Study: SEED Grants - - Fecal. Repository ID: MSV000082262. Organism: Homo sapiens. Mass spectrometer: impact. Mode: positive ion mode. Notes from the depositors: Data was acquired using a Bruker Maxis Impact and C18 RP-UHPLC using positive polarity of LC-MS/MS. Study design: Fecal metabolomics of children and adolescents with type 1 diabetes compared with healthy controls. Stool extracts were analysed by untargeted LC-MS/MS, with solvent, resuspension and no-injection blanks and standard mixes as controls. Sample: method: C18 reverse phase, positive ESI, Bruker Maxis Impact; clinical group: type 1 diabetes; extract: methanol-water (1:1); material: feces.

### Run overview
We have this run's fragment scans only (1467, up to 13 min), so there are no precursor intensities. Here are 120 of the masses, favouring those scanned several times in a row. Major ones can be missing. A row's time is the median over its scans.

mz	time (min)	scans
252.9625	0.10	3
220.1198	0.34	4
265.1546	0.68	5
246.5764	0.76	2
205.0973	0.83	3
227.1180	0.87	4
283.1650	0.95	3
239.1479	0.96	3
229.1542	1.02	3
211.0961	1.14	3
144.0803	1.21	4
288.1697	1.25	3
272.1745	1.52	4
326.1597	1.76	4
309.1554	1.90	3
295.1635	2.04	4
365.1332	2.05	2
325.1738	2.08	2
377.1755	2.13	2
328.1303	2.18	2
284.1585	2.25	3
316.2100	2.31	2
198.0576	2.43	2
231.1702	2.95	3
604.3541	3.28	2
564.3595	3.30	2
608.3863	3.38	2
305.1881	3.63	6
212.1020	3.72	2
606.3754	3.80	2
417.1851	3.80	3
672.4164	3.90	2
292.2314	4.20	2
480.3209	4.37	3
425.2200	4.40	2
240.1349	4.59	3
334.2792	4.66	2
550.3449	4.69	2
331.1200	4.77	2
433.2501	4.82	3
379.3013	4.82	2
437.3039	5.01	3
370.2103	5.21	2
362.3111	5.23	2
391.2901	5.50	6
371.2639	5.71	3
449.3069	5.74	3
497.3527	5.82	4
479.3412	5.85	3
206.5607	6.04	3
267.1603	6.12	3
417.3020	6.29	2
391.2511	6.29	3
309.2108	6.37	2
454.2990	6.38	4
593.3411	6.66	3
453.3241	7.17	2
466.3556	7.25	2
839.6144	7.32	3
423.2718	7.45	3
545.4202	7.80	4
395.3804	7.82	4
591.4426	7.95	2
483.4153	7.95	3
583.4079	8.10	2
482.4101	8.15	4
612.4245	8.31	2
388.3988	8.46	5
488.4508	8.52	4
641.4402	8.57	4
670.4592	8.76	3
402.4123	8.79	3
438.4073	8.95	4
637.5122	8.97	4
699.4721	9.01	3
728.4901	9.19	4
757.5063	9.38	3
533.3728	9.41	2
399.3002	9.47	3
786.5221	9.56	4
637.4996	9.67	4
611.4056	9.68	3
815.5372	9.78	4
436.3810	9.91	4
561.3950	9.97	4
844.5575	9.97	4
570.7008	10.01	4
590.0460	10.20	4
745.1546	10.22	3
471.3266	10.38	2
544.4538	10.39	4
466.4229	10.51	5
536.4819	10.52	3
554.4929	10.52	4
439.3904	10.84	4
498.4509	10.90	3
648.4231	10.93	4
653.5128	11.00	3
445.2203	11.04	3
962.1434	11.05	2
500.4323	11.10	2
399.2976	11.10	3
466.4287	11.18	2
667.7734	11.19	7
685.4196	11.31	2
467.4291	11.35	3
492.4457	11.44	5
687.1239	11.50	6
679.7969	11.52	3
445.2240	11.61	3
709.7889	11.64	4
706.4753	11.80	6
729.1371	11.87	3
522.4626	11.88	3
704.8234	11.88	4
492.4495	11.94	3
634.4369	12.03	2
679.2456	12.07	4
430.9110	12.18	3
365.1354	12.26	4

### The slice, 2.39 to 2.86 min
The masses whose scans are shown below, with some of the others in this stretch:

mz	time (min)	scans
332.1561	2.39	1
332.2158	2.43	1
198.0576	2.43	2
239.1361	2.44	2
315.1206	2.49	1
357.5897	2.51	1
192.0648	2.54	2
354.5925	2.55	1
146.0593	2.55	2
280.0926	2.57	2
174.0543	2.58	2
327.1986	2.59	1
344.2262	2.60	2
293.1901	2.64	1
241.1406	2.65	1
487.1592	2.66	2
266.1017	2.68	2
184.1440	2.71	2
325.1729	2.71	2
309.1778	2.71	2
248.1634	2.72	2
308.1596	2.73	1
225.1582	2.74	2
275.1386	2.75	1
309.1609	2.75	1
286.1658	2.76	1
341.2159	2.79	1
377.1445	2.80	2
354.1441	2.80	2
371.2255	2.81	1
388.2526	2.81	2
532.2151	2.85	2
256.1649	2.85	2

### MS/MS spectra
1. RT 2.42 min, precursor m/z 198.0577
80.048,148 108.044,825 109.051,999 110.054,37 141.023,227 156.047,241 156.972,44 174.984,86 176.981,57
Ion formula C9H12NO2S+; adduct and structure open.
Assigned peaks:
- m/z 156.047 C7H10NOS+ (loss of C2H2O)
- m/z 108.044 C6H6NO+ (loss of C3H6OS)
- m/z 80.048 C5H6N+

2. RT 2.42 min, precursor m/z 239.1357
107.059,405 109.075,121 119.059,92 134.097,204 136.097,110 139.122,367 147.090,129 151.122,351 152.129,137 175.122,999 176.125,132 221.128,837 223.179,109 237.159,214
Formula candidates: C10H20N2NaO3+ 0.09. Low-mass fragments fit 136.097 C5H14NO3+, 134.097 C9H12N+.

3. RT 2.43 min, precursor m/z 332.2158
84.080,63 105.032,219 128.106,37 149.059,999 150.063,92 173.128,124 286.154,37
Best ion formula, uncertain: C15H30N3O5+. The call may need more than this one scan.
Assigned peaks:
- m/z 173.128 C8H17N2O2+
- m/z 149.059 C9H9O2+
- m/z 105.032 C7H5O+
- m/z 84.080 C5H10N+
Structure candidates for C15H29N3O5 [M+H]+, most likely first:
- Ser-Leu-Leu, CC(C)CC(NC(=O)C(CC(C)C)NC(=O)C(N)CO)C(=O)O 0.09
- Ser-Ile-Leu, CCC(C)C(NC(=O)C(N)CO)C(=O)NC(CC(C)C)C(=O)O 0.03
- Ser-Leu-Ile, CCC(C)C(NC(=O)C(CC(C)C)NC(=O)C(N)CO)C(=O)O 0.03
- not listed 0.85

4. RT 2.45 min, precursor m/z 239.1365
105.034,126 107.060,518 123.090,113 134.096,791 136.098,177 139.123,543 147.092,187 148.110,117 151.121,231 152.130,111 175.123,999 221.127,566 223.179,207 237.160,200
C12H19N2O3+; most likely C12H18N2O3 as [M+H]+. No structure assigned. This scan alone may not settle the call.
Assigned peaks:
- m/z 221.127 C12H17N2O2+ (loss of H2O)
- m/z 175.123 C11H15N2+ (loss of CH2O2 + H2O)
- m/z 151.121 C9H15N2+ (loss of C3H4O3)
- m/z 148.110 C10H14N+ (loss of C2H5NO3)
- m/z 147.092 C9H11N2+ (loss of C3H8O3)
- m/z 139.123 C8H15N2+
- m/z 134.096 C9H12N+
- m/z 123.090 C7H11N2+
- m/z 107.060 C6H7N2+
- m/z 105.034 C7H5O+

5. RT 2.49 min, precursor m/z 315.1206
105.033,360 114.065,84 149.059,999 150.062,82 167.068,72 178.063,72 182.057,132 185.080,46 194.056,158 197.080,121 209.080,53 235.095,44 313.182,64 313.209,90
Tentatively Diethylene glycol dibenzoate, O=C(OCCOCCOC(=O)c1ccccc1)c1ccccc1 (C18H18O5, [M+H]+).
Assigned peaks:
- m/z 235.095 C13H15O4+ (loss of C5H4O)
- m/z 209.080 C11H13O4+
- m/z 197.080 C10H13O4+
- m/z 185.080 C9H13O4+
- m/z 149.059 C9H9O2+
- m/z 105.033 C7H5O+
Structure candidates for C18H18O5 [M+H]+, most likely first:
- Diethylene glycol dibenzoate, O=C(OCCOCCOC(=O)c1ccccc1)c1ccccc1 0.51
- not listed 0.49

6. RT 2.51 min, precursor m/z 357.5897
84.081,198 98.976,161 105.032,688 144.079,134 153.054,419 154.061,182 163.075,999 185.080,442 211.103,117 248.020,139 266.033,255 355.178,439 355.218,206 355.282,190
Low-mass fragments fit 84.081 C5H10N+.

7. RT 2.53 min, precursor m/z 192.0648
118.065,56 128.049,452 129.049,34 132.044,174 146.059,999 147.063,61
[M+H]+, C10H9NO3, O=C(O)CC1C(O)=Nc2ccccc21, (2-oxo-2,3-dihydro-1H-indol-3-yl)acetic acid [level 2] Ambiguous: 2-oxo-1,2,3,4-tetrahydroquinoline-4-carboxylic acid (O=C1CC(C(=O)O)c2ccccc2N1) fits too. Compound class: Organoheterocyclic compounds / Indoles and derivatives.
Assigned peaks:
- m/z 146.059 C9H8NO+ (loss of CH2O2)
- m/z 132.044 C8H6NO+ (loss of C2H4O2)
- m/z 128.049 C9H6N+ (loss of CH2O2 + H2O)
- m/z 118.065 C8H8N+ (loss of C2H2O3)

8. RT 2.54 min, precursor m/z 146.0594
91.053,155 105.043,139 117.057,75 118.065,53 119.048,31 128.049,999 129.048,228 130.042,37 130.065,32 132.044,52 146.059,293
Ion formula C9H8NO+; adduct and structure open. Likely class: Isoquinolines and derivatives. Possibly formed in the source.
Assigned peaks:
- m/z 146.059 precursor
- m/z 132.044 C8H6NO+ (loss of CH2)
- m/z 128.049 C9H6N+ (loss of H2O)
- m/z 118.065 C8H8N+ (loss of CO)
- m/z 91.053 C7H7+ (loss of C2HNO)

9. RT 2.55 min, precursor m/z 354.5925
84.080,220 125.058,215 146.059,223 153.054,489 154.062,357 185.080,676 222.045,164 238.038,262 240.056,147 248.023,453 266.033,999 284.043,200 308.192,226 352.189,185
Low-mass fragments fit 84.080 C5H10N+.

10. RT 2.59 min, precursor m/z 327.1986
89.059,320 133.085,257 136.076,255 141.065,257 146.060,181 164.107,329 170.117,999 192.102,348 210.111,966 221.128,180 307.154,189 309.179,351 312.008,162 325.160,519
Low-mass fragments fit 89.059 C4H9O2+.

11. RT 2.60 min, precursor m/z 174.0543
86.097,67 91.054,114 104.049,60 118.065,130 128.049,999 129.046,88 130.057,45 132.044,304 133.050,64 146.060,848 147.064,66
Comes out with scan 7, and the two masses fit one molecule, C10H9NO3, as [M+H]+ there and [M+H-H2O]+ here. The ion is then C10H8NO2+.
Assigned peaks:
- m/z 146.060 C9H8NO+ (loss of CO)
- m/z 132.044 C8H6NO+ (loss of C2H2O)
- m/z 128.049 C9H6N+ (loss of CH2O2)
- m/z 118.065 C8H8N+ (loss of C2O2)
- m/z 104.049 C7H6N+ (loss of C3H2O2)
- m/z 91.054 C7H7+ (loss of C3HNO2)

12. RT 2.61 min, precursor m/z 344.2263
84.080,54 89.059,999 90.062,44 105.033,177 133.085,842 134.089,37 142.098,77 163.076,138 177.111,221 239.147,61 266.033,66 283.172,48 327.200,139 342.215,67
heptaethylene glycol, OCCOCCOCCOCCOCCOCCOCCO; C14H30O8, [M+NH4]+. No standard was run. Likely class: Organooxygen compounds.
Assigned peaks:
- m/z 327.200 C14H31O8+ (loss of NH3)
- m/z 283.172 C12H27O7+ (loss of C2H7NO)
- m/z 239.147 C10H23O6+
- m/z 177.111 C8H17O4+
- m/z 163.076 C10H11O2+
- m/z 133.085 C6H13O3+
- m/z 105.033 C7H5O+
- m/z 89.059 C4H9O2+
Structure candidates for C14H30O8 [M+NH4]+, most likely first:
- heptaethylene glycol, OCCOCCOCCOCCOCCOCCOCCO 0.92
- not listed 0.08

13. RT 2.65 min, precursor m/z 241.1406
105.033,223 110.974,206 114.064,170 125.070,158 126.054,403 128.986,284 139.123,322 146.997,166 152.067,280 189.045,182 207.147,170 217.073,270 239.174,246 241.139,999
No confident match or formula.

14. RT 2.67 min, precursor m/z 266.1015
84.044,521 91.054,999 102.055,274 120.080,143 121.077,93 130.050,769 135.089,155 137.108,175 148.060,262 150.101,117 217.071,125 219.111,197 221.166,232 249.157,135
C13H16NO5+; most likely C13H15NO5 as [M+H]+. No structure assigned. Likely class: Carboxylic acids and derivatives.
Assigned peaks:
- m/z 148.060 C5H10NO4+
- m/z 130.050 C5H8NO3+
- m/z 120.080 C8H10N+
- m/z 102.055 C4H8NO2+
- m/z 91.054 C7H7+
- m/z 84.044 C4H6NO+
Structure candidates for C13H15NO5 [M+H]+, most likely first:
- N-Phenylacetylglutamic acid, O=C(O)CCC(NC(=O)Cc1ccccc1)C(=O)O 0.23
- not listed 0.77

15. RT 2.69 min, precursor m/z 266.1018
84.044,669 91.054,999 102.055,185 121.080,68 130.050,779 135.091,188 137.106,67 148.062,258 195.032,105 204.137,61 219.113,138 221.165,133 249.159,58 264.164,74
[M+H]+ of C13H15NO5; a weak lead is N-Phenylacetylglutamic acid, O=C(O)CCC(NC(=O)Cc1ccccc1)C(=O)O or something close to it. Likely class: Carboxylic acids and derivatives. This scan alone may not settle the call.
Assigned peaks:
- m/z 148.062 C5H10NO4+
- m/z 130.050 C5H8NO3+
- m/z 102.055 C4H8NO2+
- m/z 91.054 C7H7+
- m/z 84.044 C4H6NO+
Structure candidates for C13H15NO5 [M+H]+, most likely first:
- N-Phenylacetylglutamic acid, O=C(O)CCC(NC(=O)Cc1ccccc1)C(=O)O 0.42
- not listed 0.58

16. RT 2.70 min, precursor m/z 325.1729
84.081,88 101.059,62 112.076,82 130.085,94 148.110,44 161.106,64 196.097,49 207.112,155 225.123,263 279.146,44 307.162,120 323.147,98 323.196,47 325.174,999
Formula candidates: C16H25N2O5+ 0.27. Neutral losses: H2O to 307.162. Low-mass fragments fit 84.081 C5H10N+.

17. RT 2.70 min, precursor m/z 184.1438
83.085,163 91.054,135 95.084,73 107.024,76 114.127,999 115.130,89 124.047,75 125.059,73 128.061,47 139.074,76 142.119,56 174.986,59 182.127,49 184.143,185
Formula candidates: C9H18N3O+ 0.18. Low-mass fragments fit 114.127 C7H16N+, 83.085 C6H11+.

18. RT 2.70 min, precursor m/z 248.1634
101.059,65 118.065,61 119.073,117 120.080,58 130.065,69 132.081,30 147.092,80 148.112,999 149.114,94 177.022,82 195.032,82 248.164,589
Ion formula C15H22NO2+; adduct and structure open.
Assigned peaks:
- m/z 248.164 precursor
- m/z 148.112 C10H14N+
- m/z 130.065 C9H8N+
- m/z 120.080 C8H10N+
- m/z 118.065 C8H8N+
- m/z 101.059 C5H9O2+

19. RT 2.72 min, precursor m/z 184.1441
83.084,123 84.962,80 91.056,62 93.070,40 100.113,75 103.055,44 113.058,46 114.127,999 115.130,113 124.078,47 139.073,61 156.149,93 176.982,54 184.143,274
C9H18N3O+; most likely C9H17N3O as [M+H]+. No structure assigned. Likely class: Carboxylic acids and derivatives.
Assigned peaks:
- m/z 184.143 precursor
- m/z 156.149 C8H18N3+ (loss of CO)
- m/z 114.127 C7H16N+ (loss of C2H2N2O)
- m/z 100.113 C6H14N+ (loss of C3H4N2O)
- m/z 93.070 C7H9+ (loss of C2H9N3O)
- m/z 83.084 C6H11+
Structure candidates for C9H17N3O [M+H]+, most likely first:
- CCCCCC1C(=O)N=C(N)N1C (in silico) 0.16
- not listed 0.84

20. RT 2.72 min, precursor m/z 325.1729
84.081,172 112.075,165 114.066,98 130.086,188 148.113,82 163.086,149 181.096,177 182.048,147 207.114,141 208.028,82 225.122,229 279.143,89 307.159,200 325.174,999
Neutral losses: H2O to 307.159. Low-mass fragments fit 84.081 C5H10N+.

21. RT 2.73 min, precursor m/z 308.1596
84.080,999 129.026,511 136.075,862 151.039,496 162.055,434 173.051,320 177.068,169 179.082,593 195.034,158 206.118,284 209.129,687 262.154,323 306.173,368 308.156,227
Formula candidates: C15H22N3O4+ 0.55. If right, neutral C15H21N3O4, [M+H]+. If C15H22N3O4+: assigned product ions: 262.154 C14H20N3O2+, 209.129 C11H17N2O2+, 206.118 C12H16NO2+, 179.082 C9H11N2O2+, 177.068 C9H9N2O2+, 162.055 C9H8NO2+, 151.039 C8H7O3+, 136.075 C8H10NO+, 84.080 C5H10N+. Neutral losses: CH2O2 to 262.154.

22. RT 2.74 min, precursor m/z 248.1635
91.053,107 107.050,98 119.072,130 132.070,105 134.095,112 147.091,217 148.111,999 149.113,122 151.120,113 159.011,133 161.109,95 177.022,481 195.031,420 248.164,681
Ion formula C15H22NO2+; adduct and structure open. This scan alone may not settle the call.

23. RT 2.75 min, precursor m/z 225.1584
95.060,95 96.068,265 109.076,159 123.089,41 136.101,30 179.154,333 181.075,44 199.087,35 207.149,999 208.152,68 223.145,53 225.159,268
C12H21N2O2+; most likely C12H20N2O2 as [M+H]+. No structure assigned. Likely class: Fatty Acyls.
Assigned peaks:
- m/z 225.159 precursor
- m/z 207.149 C12H19N2O+ (loss of H2O)
- m/z 179.154 C11H19N2+ (loss of CH2O2)
- m/z 109.076 C6H9N2+
- m/z 95.060 C5H7N2+
Structure candidates for C12H20N2O2 [M+H]+, most likely first:
- 8-(1-methylimidazol-2-yl)octanoic acid, Cn1ccnc1CCCCCCCC(=O)O 0.50
- not listed 0.50

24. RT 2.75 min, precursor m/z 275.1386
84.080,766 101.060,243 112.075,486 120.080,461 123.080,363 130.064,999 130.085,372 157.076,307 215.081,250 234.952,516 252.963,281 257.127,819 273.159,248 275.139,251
Best ion formula, uncertain: C15H19N2O3+.
Assigned peaks:
- m/z 275.139 precursor
- m/z 257.127 C15H17N2O2+ (loss of H2O)
- m/z 215.081 C12H11N2O2+ (loss of C3H8O)
- m/z 157.076 C10H9N2+
- m/z 130.085 C6H12NO2+
- m/z 130.064 C9H8N+
- m/z 123.080 C8H11O+
- m/z 120.080 C8H10N+
- m/z 112.075 C6H10NO+
- m/z 101.060 C5H9O2+
- m/z 84.080 C5H10N+

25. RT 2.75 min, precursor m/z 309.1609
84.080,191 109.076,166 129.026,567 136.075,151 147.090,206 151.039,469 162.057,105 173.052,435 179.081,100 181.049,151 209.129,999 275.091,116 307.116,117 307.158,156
Low-mass fragments fit 84.080 C5H10N+.

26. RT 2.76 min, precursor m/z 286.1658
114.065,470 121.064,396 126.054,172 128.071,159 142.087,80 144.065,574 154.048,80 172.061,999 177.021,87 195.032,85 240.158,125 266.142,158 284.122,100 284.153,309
C14H24NO5+; most likely C14H23NO5 as [M+H]+. No structure assigned. Likely class: Carboxylic acids and derivatives. This scan alone may not settle the call.
Assigned peaks:
- m/z 240.158 C13H22NO3+ (loss of CH2O2)
- m/z 172.061 C7H10NO4+
- m/z 144.065 C6H10NO3+
- m/z 142.087 C7H12NO2+
- m/z 128.071 C6H10NO2+
- m/z 126.054 C6H8NO2+
- m/z 121.064 C8H9O+

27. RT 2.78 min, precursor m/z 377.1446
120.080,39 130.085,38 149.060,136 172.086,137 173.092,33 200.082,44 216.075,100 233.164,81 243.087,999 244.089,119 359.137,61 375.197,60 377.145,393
Level 3: C17H20N4O6 | [M+H]+ | Riboflavin or isomer | Cc1cc2nc3c(=O)[nH]c(=O)nc-3n(CC(O)C(O)C(O)CO)c2cc1C. (Organoheterocyclic compounds > Pteridines and derivatives).
Assigned peaks:
- m/z 377.145 precursor
- m/z 359.137 C17H19N4O5+ (loss of H2O)
- m/z 200.082 C11H10N3O+
- m/z 172.086 C10H10N3+

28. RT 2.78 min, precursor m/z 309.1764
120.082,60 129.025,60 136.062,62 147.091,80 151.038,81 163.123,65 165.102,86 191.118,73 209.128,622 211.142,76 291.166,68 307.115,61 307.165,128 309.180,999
Neutral losses: H2O to 291.166.

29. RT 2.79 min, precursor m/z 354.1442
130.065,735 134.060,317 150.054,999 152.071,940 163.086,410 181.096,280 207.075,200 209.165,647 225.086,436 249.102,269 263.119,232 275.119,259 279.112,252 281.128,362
C19H20N3O4+; most likely C19H19N3O4 as [M+H]+. No structure assigned.
Assigned peaks:
- m/z 281.128 C17H17N2O2+ (loss of C2H3NO2)
- m/z 279.112 C17H15N2O2+ (loss of C2H5NO2)
- m/z 275.119 C18H15N2O+ (loss of CH5NO3)
- m/z 263.119 C17H15N2O+ (loss of C2H5NO3)
- m/z 249.102 C16H13N2O+
- m/z 225.086 C10H13N2O4+
- m/z 207.075 C10H11N2O3+
- m/z 181.096 C9H13N2O2+
- m/z 163.086 C9H11N2O+
- m/z 152.071 C8H10NO2+
- m/z 150.054 C8H8NO2+
- m/z 134.060 C8H8NO+
- m/z 130.065 C9H8N+
Structure candidates for C19H19N3O4 [M+H]+, most likely first:
- Cc1ncc(CO)c(C2NC(C(=O)O)Cc3c2[nH]c2ccccc32)c1O 0.46
- Cc1ncc(CO)c(C=NC(Cc2c[nH]c3ccccc23)C(=O)O)c1O 0.09
- O=C(O)C1=CC(=CC=NC(Cc2c[nH]c3ccccc23)C(=O)O)CCN1 0.03
- not listed 0.42

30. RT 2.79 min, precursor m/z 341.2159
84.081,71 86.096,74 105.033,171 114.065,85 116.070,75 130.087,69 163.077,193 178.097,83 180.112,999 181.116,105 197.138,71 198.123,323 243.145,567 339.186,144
Low-mass fragments fit 116.070 C5H10NO2+, 86.096 C5H12N+, 84.081 C5H10N+.

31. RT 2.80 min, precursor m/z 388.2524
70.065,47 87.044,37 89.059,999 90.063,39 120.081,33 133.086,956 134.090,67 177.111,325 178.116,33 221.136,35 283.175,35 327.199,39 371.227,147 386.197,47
Likely Octaethylene glycol, OCCOCCOCCOCCOCCOCCOCCOCCO (C16H34O9, [M+NH4]+). Likely class: Organooxygen compounds.
Assigned peaks:
- m/z 371.227 C16H35O9+ (loss of NH3)
- m/z 177.111 C8H17O4+
- m/z 133.086 C6H13O3+
- m/z 89.059 C4H9O2+
Structure candidates for C16H34O9 [M+NH4]+, most likely first:
- Octaethylene glycol, OCCOCCOCCOCCOCCOCCOCCOCCO 0.87
- not listed 0.13

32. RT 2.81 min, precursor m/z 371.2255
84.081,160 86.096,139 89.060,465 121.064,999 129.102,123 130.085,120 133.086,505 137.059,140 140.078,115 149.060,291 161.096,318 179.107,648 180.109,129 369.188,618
Elutes with scan 31, and together they fit one molecule, C16H34O9, as [M+NH4]+ there and [M+H]+ here. Without that clue: Low-mass fragments fit 89.060 C4H9O2+, 86.096 C5H12N+, 84.081 C5H10N+.

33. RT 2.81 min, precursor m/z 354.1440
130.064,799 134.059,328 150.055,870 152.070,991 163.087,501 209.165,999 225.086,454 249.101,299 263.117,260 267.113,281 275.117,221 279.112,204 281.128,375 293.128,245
C19H20N3O4+; most likely C19H19N3O4 as [M+H]+. No structure assigned.
Assigned peaks:
- m/z 293.128 C18H17N2O2+ (loss of CH3NO2)
- m/z 281.128 C17H17N2O2+ (loss of C2H3NO2)
- m/z 279.112 C17H15N2O2+ (loss of C2H5NO2)
- m/z 275.117 C18H15N2O+ (loss of CH5NO3)
- m/z 267.113 C16H15N2O2+ (loss of C3H5NO2)
- m/z 263.117 C17H15N2O+ (loss of C2H5NO3)
- m/z 249.101 C16H13N2O+
- m/z 225.086 C10H13N2O4+
- m/z 163.087 C9H11N2O+
- m/z 152.070 C8H10NO2+
- m/z 150.055 C8H8NO2+
- m/z 134.059 C8H8NO+
- m/z 130.064 C9H8N+
Structure candidates for C19H19N3O4 [M+H]+, most likely first:
- Cc1ncc(CO)c(C2NC(C(=O)O)Cc3c2[nH]c2ccccc32)c1O 0.46
- Cc1ncc(CO)c(C=NC(Cc2c[nH]c3ccccc23)C(=O)O)c1O 0.09
- O=C(O)C1=CC(=CC=NC(Cc2c[nH]c3ccccc23)C(=O)O)CCN1 0.03
- not listed 0.42

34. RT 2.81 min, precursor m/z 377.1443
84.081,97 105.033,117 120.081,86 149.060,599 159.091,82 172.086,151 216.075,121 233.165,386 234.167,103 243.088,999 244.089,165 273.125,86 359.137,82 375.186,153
Likely Riboflavin, Cc1cc2nc3c(=O)[nH]c(=O)nc-3n(CC(O)C(O)C(O)CO)c2cc1C (C17H20N4O6, [M+H]+).
Assigned peaks:
- m/z 359.137 C17H19N4O5+ (loss of H2O)
- m/z 273.125 C15H17N2O3+
- m/z 233.165 C14H21N2O+
- m/z 216.075 C11H10N3O2+
- m/z 172.086 C10H10N3+
- m/z 159.091 C10H11N2+
- m/z 149.060 C9H9O2+
- m/z 120.081 C8H10N+
- m/z 105.033 C7H5O+
- m/z 84.081 C5H10N+
Structure candidates for C17H20N4O6 [M+H]+, most likely first:
- Riboflavin, Cc1cc2nc3c(=O)[nH]c(=O)nc-3n(CC(O)C(O)C(O)CO)c2cc1C 0.80
- Cc1cc2nc3[nH]c(=O)n(CC(O)C(O)C(O)CO)c(=O)c3nc2cc1C 0.07
- Cc1ccc2c(nc3c(=O)[nH]c(=O)nc-3n2CC(O)C(O)C(O)CO)c1C 0.05
- Cc1cc2nc(-c3nnco3)c(=O)n(CC(O)C(O)C(O)CO)c2cc1C 0.04
- not listed 0.04

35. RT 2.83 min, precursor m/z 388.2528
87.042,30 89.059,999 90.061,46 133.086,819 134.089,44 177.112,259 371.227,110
Likely Octaethylene glycol, OCCOCCOCCOCCOCCOCCOCCOCCO (C16H34O9, [M+NH4]+). Likely class: Organooxygen compounds.
Assigned peaks:
- m/z 371.227 C16H35O9+ (loss of NH3)
- m/z 177.112 C8H17O4+
- m/z 133.086 C6H13O3+
- m/z 89.059 C4H9O2+
Structure candidates for C16H34O9 [M+NH4]+, most likely first:
- Octaethylene glycol, OCCOCCOCCOCCOCCOCCOCCOCCO 0.88
- not listed 0.12

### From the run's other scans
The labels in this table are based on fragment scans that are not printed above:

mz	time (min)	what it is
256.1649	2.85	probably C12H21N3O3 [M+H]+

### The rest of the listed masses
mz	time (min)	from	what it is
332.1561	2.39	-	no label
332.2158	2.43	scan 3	tentatively C15H30N3O5+
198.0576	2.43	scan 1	C9H12NO2S+
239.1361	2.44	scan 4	probably C12H18N2O3 [M+H]+
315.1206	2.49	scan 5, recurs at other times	tentatively Diethylene glycol dibenzoate, C18H18O5 [M+H]+, usually a lab contaminant (perhaps background, or a peak's tail)
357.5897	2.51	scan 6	no label
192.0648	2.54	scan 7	putatively (2-oxo-2,3-dihydro-1H-indol-3-yl)acetic acid or an isomer, C10H9NO3 [M+H]+
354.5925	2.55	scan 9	no label
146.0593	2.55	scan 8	C9H8NO+
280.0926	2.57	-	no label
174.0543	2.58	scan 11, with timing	probably [M+H-H2O]+ of the molecule that gives 192.0648 (putatively (2-oxo-2,3-dihydro-1H-indol-3-yl)acetic acid or an isomer)
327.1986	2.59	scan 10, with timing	probably [M+H]+ of the molecule that gives 344.2262 (heptaethylene glycol), usually a lab contaminant
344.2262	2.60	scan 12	heptaethylene glycol, C14H30O8 [M+NH4]+, usually a lab contaminant
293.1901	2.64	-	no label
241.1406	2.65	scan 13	no label
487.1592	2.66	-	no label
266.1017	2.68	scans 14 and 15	tentatively N-Phenylacetylglutamic acid or an isomer, C13H15NO5 [M+H]+
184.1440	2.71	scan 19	probably C9H17N3O [M+H]+
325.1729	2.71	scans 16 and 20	no label
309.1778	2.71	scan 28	no label
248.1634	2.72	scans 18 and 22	C15H22NO2+
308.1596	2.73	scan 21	no label
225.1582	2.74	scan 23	probably C12H20N2O2 [M+H]+
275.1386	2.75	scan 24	tentatively C15H19N2O3+
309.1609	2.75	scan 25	no label
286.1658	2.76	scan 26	probably C14H23NO5 [M+H]+
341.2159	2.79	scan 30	no label
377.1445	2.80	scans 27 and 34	likely Riboflavin, C17H20N4O6 [M+H]+
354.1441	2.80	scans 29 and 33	probably C19H19N3O4 [M+H]+
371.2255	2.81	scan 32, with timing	probably [M+H]+ of the molecule that gives 388.2526 (likely Octaethylene glycol), usually a lab contaminant
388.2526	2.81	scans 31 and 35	likely Octaethylene glycol, C16H34O9 [M+NH4]+, usually a lab contaminant
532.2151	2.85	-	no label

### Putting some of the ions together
- At 2.54 min, 2 masses probably come from one molecule, putatively (2-oxo-2,3-dihydro-1H-indol-3-yl)acetic acid or an isomer (C10H9NO3): 192.0648 [M+H]+ and 174.0543 [M+H-H2O]+.
- At 2.60 min, 2 masses probably come from one molecule, heptaethylene glycol (C14H30O8), usually a lab contaminant: 344.2262 [M+NH4]+ and 327.1986 [M+H]+.
- At 2.81 min, 2 masses probably come from one molecule, likely Octaethylene glycol (C16H34O9), usually a lab contaminant: 388.2526 [M+NH4]+ and 371.2255 [M+H]+.